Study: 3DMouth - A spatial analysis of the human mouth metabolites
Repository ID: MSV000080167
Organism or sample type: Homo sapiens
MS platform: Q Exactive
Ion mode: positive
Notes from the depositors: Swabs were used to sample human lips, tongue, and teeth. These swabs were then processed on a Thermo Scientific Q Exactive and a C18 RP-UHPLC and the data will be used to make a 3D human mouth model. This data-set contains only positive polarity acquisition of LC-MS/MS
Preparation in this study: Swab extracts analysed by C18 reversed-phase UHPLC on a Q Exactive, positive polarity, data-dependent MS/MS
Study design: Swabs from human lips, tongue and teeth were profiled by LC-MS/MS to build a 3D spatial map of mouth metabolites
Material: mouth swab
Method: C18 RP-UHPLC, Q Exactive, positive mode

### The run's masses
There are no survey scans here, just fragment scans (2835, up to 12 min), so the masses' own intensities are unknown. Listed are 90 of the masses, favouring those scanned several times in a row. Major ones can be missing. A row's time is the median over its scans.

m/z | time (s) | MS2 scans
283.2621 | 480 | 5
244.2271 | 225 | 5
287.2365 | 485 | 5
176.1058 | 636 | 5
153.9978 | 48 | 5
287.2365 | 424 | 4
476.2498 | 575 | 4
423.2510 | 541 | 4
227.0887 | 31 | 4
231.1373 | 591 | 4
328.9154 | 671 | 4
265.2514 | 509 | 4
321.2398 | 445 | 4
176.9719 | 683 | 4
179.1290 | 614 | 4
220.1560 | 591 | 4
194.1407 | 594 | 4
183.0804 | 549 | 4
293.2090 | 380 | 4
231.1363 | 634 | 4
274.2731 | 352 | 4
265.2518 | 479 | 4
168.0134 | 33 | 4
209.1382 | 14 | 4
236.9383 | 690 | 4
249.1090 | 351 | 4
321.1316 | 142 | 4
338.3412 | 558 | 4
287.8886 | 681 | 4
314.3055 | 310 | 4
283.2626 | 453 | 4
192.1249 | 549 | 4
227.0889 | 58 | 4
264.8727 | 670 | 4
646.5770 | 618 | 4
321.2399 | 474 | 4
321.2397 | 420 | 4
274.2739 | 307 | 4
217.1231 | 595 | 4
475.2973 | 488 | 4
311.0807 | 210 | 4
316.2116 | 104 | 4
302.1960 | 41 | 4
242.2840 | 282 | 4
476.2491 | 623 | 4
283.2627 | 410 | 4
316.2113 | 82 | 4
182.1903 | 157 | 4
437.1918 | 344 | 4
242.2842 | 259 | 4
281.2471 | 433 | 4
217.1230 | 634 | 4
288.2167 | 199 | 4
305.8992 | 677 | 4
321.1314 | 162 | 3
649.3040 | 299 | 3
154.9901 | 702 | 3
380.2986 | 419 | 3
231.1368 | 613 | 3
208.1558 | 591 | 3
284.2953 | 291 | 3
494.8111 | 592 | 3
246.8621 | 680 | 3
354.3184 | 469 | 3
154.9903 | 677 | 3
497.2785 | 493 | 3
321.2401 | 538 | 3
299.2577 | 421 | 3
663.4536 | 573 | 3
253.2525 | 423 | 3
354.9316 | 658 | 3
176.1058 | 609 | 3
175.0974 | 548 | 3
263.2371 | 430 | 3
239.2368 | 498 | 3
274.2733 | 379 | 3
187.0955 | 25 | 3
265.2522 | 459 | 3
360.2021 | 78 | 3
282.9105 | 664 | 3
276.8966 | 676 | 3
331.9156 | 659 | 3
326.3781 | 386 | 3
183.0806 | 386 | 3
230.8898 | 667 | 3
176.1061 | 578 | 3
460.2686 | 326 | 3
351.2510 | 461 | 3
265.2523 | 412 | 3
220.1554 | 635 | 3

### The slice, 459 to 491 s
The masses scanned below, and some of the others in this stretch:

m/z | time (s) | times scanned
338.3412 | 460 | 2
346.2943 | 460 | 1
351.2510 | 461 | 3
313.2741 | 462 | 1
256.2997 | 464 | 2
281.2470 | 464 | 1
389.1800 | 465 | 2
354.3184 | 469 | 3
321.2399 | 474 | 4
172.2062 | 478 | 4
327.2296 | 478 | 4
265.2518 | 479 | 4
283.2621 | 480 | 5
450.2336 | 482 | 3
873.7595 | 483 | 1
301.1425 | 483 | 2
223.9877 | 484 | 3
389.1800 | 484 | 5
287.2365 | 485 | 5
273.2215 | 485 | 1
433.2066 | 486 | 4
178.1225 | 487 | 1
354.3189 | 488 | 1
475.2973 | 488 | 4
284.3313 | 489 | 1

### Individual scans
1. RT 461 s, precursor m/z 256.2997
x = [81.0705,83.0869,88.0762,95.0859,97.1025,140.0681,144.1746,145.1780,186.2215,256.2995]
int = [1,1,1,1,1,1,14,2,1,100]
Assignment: The ion is C17H38N+. Class: Organonitrogen compounds. This scan alone may not settle the call.
Assigned peaks:
  144.1746: C9H22N+
  186.2215: C12H28N+
  256.2995: precursor

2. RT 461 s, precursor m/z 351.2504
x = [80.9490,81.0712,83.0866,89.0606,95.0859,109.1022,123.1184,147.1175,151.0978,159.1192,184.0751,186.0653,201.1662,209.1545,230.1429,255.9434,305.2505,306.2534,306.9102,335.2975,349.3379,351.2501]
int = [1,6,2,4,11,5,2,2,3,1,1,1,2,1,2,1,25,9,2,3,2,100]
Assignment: Ion C19H36NaO4+, likely [M+Na]+ of C19H36O4; structure open. This scan alone may not settle the call.
Assigned peaks:
  81.0712: C6H9+
  83.0866: C6H11+
  95.0859: C7H11+
  109.1022: C8H13+
  123.1184: C9H15+
  147.1175: C11H15+
  151.0978: C6H15O4+
  159.1192: C12H15+
  209.1545: C13H21O2+
  351.2501: precursor

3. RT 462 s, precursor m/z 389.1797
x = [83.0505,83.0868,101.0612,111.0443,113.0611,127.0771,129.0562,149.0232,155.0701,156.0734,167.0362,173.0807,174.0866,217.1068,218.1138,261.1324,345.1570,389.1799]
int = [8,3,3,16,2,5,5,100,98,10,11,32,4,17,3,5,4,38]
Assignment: Tentatively 1,4,7,14,17-pentaoxacyclotricosane-8,13,18,23-tetrone, O=C1CCCCC(=O)OCCOC(=O)CCCCC(=O)OCCOCCO1 (C18H28O9, [M+H]+).
Assigned peaks:
  83.0505: C5H7O+
  111.0443: C6H7O2+
  127.0771: C7H11O2+
  129.0562: C6H9O3+
  149.0232: C8H5O3+
  155.0701: C8H11O3+
  167.0362: C8H7O4+
  173.0807: C8H13O4+
  217.1068: C10H17O5+
  261.1324: C12H21O6+
  345.1570: C16H25O8+
  389.1799: precursor
Possible structures for C18H28O9 [M+H]+ (probability):
  1,4,7,14,17-pentaoxacyclotricosane-8,13,18,23-tetrone, O=C1CCCCC(=O)OCCOC(=O)CCCCC(=O)OCCOCCO1: 0.65
  something else: 0.35

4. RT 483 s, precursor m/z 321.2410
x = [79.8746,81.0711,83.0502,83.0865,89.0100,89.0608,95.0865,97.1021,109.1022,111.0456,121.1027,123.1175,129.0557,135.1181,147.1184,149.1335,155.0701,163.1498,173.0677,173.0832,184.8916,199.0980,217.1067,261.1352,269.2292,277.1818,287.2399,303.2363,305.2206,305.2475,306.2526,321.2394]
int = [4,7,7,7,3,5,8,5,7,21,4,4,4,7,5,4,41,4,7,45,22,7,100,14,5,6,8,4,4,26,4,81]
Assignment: Tentative composition C18H34NaO3+. This scan alone may not settle the call.

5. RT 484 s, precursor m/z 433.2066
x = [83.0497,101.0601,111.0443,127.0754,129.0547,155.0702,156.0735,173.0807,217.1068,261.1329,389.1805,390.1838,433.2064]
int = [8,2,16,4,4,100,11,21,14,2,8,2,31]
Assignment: Tentatively 1,4,7,14,17,20-hexaoxacyclohexacosane-8,13,21,26-tetrone, O=C1CCCCC(=O)OCCOCCOC(=O)CCCCC(=O)OCCOCCO1 (C20H32O10, [M+H]+). Class: Carboxylic acids and derivatives.
Assigned peaks:
  83.0497: C5H7O+
  111.0443: C6H7O2+
  127.0754: C7H11O2+
  129.0547: C6H9O3+
  155.0702: C8H11O3+
  173.0807: C8H13O4+
  217.1068: C10H17O5+
  389.1805: C18H29O9+
  433.2064: precursor
Possible structures for C20H32O10 [M+H]+ (probability):
  1,4,7,14,17,20-hexaoxacyclohexacosane-8,13,21,26-tetrone, O=C1CCCCC(=O)OCCOCCOC(=O)CCCCC(=O)OCCOCCO1: 0.67
  something else: 0.33

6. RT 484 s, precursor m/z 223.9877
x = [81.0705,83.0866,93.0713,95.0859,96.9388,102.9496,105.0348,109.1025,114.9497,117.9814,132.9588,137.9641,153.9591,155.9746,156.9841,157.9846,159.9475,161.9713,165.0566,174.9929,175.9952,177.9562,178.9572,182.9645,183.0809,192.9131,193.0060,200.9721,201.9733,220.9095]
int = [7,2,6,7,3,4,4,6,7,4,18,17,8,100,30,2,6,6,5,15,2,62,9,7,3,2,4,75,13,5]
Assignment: Likely inorganic or metal-containing ion.

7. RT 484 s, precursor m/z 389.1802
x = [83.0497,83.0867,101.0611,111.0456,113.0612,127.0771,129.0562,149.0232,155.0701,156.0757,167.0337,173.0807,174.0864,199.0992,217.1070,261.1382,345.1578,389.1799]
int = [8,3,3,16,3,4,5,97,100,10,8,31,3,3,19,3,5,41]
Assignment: Tentatively 1,4,7,14,17-pentaoxacyclotricosane-8,13,18,23-tetrone, O=C1CCCCC(=O)OCCOC(=O)CCCCC(=O)OCCOCCO1 (C18H28O9, [M+H]+).
Assigned peaks:
  83.0497: C5H7O+
  111.0456: C6H7O2+
  129.0562: C6H9O3+
  149.0232: C8H5O3+
  155.0701: C8H11O3+
  167.0337: C8H7O4+
  173.0807: C8H13O4+
  217.1070: C10H17O5+
  345.1578: C16H25O8+
  389.1799: precursor
Possible structures for C18H28O9 [M+H]+ (probability):
  1,4,7,14,17-pentaoxacyclotricosane-8,13,18,23-tetrone, O=C1CCCCC(=O)OCCOC(=O)CCCCC(=O)OCCOCCO1: 0.65
  something else: 0.35

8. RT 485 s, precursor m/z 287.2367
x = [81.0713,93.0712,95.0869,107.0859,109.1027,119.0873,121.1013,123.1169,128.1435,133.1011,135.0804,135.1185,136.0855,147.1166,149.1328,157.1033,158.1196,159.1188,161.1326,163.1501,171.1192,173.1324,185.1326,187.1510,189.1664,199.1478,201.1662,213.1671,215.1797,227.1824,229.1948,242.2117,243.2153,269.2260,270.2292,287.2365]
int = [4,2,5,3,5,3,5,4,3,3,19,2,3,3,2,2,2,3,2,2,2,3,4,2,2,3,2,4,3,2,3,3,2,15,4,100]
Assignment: Tentative composition C18H32NaO+. This ion alone may not settle the call.
Assigned peaks:
  81.0713: C6H9+
  93.0712: C7H9+
  95.0869: C7H11+
  107.0859: C8H11+
  109.1027: C8H13+
  119.0873: C9H11+
  121.1013: C9H13+
  123.1169: C9H15+
  133.1011: C10H13+
  135.1185: C10H15+
  149.1328: C11H17+
  161.1326: C12H17+
  163.1501: C12H19+
  189.1664: C14H21+
  287.2365: precursor

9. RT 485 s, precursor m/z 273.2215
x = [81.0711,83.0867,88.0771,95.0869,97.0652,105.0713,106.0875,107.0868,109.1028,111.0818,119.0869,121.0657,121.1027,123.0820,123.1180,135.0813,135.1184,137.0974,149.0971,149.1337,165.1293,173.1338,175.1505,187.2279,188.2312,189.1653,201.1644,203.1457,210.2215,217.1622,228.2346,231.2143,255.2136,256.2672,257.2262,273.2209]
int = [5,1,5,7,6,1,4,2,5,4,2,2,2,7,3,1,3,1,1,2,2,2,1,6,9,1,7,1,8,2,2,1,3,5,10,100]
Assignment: Tentative composition C19H29O+.
Assigned peaks:
  81.0711: C6H9+
  83.0867: C6H11+
  95.0869: C7H11+
  97.0652: C6H9O+
  105.0713: C8H9+
  107.0868: C8H11+
  109.1028: C8H13+
  111.0818: C7H11O+
  119.0869: C9H11+
  121.0657: C8H9O+
  121.1027: C9H13+
  123.0820: C8H11O+
  123.1180: C9H15+
  135.0813: C9H11O+
  135.1184: C10H15+
  137.0974: C9H13O+
  149.0971: C10H13O+
  149.1337: C11H17+
  165.1293: C11H17O+
  173.1338: C13H17+
  175.1505: C13H19+
  189.1653: C14H21+
  201.1644: C15H21+
  203.1457: C14H19O+
  255.2136: C19H27+
  273.2209: precursor

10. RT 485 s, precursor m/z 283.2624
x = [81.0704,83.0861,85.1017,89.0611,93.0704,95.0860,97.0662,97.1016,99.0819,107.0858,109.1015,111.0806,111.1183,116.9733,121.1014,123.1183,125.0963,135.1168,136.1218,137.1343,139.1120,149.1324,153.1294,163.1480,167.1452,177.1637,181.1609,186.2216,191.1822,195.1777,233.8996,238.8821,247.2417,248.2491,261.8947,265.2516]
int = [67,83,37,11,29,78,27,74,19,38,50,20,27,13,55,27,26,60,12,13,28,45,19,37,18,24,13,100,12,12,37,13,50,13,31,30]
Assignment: The ion is C18H35O2+. This scan alone may not settle the call.
Assigned peaks:
  81.0704: C6H9+
  83.0861: C6H11+
  85.1017: C6H13+
  93.0704: C7H9+
  95.0860: C7H11+
  97.0662: C6H9O+
  97.1016: C7H13+
  99.0819: C6H11O+
  107.0858: C8H11+
  109.1015: C8H13+
  111.0806: C7H11O+
  111.1183: C8H15+
  121.1014: C9H13+
  123.1183: C9H15+
  125.0963: C8H13O+
  135.1168: C10H15+
  137.1343: C10H17+
  139.1120: C9H15O+
  149.1324: C11H17+
  153.1294: C10H17O+
  167.1452: C11H19O+
  181.1609: C12H21O+
  247.2417: C18H31+
  265.2516: C18H33O+

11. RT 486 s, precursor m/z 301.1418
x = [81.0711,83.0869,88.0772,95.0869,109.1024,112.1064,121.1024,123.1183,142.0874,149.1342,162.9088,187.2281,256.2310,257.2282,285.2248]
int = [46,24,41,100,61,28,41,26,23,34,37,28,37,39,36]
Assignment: By mass alone: 149.1342 C11H17+, 123.1183 C9H15+, 121.1024 C9H13+, 109.1024 C8H13+, 95.0869 C7H11+, 88.0772 C4H10NO+, 83.0869 C6H11+, 81.0711 C6H9+.

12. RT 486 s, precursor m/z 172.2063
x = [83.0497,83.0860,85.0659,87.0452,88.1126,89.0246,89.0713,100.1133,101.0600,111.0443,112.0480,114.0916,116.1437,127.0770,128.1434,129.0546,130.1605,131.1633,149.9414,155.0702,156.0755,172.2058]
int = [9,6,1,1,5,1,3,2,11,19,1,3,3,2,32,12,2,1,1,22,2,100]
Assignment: Tentative composition C11H26N+. The call may need more than this one scan.

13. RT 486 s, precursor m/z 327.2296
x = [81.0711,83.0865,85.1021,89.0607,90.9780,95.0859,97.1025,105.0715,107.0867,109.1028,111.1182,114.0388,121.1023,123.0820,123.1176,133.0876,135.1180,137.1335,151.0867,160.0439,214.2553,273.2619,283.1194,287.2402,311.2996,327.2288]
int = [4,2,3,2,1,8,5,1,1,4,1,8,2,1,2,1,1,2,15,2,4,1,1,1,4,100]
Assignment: Tentative composition C20H32NaO2+. This ion alone may not settle the call.
Assigned peaks:
  81.0711: C6H9+
  83.0865: C6H11+
  85.1021: C6H13+
  90.9780: C3NaO2+
  95.0859: C7H11+
  97.1025: C7H13+
  105.0715: C8H9+
  107.0867: C8H11+
  109.1028: C8H13+
  111.1182: C8H15+
  121.1023: C9H13+
  123.0820: C8H11O+
  123.1176: C9H15+
  135.1180: C10H15+
  137.1335: C10H17+
  287.2402: C20H31O+
  327.2288: precursor

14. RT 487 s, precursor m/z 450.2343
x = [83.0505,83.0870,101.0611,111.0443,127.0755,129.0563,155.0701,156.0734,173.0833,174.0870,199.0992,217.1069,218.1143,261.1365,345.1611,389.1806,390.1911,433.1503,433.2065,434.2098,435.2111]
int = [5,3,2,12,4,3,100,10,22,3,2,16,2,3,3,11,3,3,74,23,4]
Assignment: [M+NH4]+ of C20H32O10, probably 1,4,7,14,17,20-hexaoxacyclohexacosane-8,13,21,26-tetrone, O=C1CCCCC(=O)OCCOCCOC(=O)CCCCC(=O)OCCOCCO1.
Assigned peaks:
  83.0505: C5H7O+
  111.0443: C6H7O2+
  155.0701: C8H11O3+
  173.0833: C8H13O4+
  217.1069: C10H17O5+
  389.1806: C18H29O9+
  433.2065: C20H33O10+
Possible structures for C20H32O10 [M+NH4]+ (probability):
  1,4,7,14,17,20-hexaoxacyclohexacosane-8,13,21,26-tetrone, O=C1CCCCC(=O)OCCOCCOC(=O)CCCCC(=O)OCCOCCO1: 0.74
  something else: 0.26

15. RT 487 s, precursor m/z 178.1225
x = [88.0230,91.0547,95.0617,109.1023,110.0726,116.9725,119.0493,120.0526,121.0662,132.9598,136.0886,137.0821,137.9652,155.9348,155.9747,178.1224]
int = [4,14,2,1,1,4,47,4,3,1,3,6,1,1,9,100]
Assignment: The ion is C11H16NO+. This scan alone may not settle the call.
Assigned peaks:
  91.0547: C7H7+
  119.0493: C8H7O+
  121.0662: C8H9O+
  178.1224: precursor

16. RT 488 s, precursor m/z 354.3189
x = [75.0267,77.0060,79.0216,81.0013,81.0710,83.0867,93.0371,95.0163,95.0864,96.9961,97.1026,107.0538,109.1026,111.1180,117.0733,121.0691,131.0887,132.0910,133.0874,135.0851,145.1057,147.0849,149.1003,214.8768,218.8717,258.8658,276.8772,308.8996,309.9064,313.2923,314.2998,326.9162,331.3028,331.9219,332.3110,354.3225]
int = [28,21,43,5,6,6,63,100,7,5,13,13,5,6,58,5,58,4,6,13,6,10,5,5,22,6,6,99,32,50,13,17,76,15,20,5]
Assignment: By mass alone: 111.1180 C8H15+, 109.1026 C8H13+, 97.1026 C7H13+, 95.0864 C7H11+, 83.0867 C6H11+, 81.0710 C6H9+.

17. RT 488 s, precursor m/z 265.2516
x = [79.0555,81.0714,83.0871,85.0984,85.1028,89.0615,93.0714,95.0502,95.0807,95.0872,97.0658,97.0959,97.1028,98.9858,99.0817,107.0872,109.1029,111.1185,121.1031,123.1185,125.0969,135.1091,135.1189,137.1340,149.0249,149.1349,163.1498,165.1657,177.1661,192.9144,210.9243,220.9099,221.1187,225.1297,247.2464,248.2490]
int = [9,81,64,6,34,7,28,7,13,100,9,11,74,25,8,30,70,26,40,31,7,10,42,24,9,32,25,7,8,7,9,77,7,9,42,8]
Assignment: By mass alone: 137.1340 C10H17+, 107.0872 C8H11+, 97.1028 C7H13+, 95.0872 C7H11+, 93.0714 C7H9+, 85.1028 C6H13+, 83.0871 C6H11+, 81.0714 C6H9+, 79.0555 C6H7+.

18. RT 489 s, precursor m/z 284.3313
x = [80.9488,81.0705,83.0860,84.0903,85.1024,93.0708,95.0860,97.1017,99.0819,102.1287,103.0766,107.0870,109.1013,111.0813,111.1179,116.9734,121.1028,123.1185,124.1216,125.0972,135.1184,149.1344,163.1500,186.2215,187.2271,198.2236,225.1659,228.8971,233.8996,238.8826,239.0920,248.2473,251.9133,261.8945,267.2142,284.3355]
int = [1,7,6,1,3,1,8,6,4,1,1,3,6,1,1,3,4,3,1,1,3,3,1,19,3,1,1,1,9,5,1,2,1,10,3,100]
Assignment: By mass alone: 102.1287 C6H16N+, 85.1024 C6H13+, 83.0860 C6H11+, 81.0705 C6H9+.

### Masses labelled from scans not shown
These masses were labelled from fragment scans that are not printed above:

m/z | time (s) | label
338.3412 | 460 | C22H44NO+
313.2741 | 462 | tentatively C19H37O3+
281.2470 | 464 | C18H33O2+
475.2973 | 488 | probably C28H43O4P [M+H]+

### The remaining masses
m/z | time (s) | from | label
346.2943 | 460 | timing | probably [M+NH4]+ of the molecule that gives 351.2510 (C19H36O4)
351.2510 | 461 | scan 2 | probably C19H36O4 [M+Na]+
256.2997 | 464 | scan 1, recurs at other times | probably C17H38N+ (perhaps background, or a peak's tail)
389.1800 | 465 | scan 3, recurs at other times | tentatively 1,4,7,14,17-pentaoxacyclotricosane-8,13,18,23-tetrone, C18H28O9 [M+H]+, usually a lab contaminant (perhaps background, or a peak's tail)
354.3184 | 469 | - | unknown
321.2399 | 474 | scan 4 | tentatively C18H34NaO3+
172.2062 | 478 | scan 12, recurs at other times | tentatively C11H26N+ (perhaps background, or a peak's tail)
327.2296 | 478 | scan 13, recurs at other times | tentatively C20H32NaO2+ (perhaps background, or a peak's tail)
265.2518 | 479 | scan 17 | unknown
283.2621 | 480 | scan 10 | probably C18H35O2+
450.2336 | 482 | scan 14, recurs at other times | likely 1,4,7,14,17,20-hexaoxacyclohexacosane-8,13,21,26-tetrone, C20H32O10 [M+NH4]+, usually a lab contaminant (perhaps background, or a peak's tail)
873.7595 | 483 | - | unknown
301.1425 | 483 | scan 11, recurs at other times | unknown (perhaps background, or a peak's tail)
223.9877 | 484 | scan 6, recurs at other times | probably an inorganic or metal-containing ion (perhaps background, or a peak's tail)
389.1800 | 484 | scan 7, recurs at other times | tentatively 1,4,7,14,17-pentaoxacyclotricosane-8,13,18,23-tetrone, C18H28O9 [M+H]+, usually a lab contaminant (perhaps background, or a peak's tail)
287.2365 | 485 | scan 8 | tentatively C18H32NaO+
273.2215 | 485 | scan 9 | tentatively C19H29O+
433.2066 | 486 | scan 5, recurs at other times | tentatively 1,4,7,14,17,20-hexaoxacyclohexacosane-8,13,21,26-tetrone, C20H32O10 [M+H]+, usually a lab contaminant (perhaps background, or a peak's tail)
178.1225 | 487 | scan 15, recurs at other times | probably C11H16NO+ (perhaps background, or a peak's tail)
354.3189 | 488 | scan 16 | unknown
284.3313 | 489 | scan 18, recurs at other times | unknown (perhaps background, or a peak's tail)

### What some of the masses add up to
- At 461 s, 2 masses probably come from one molecule, C19H36O4: 351.2510 [M+Na]+ and 346.2943 [M+NH4]+.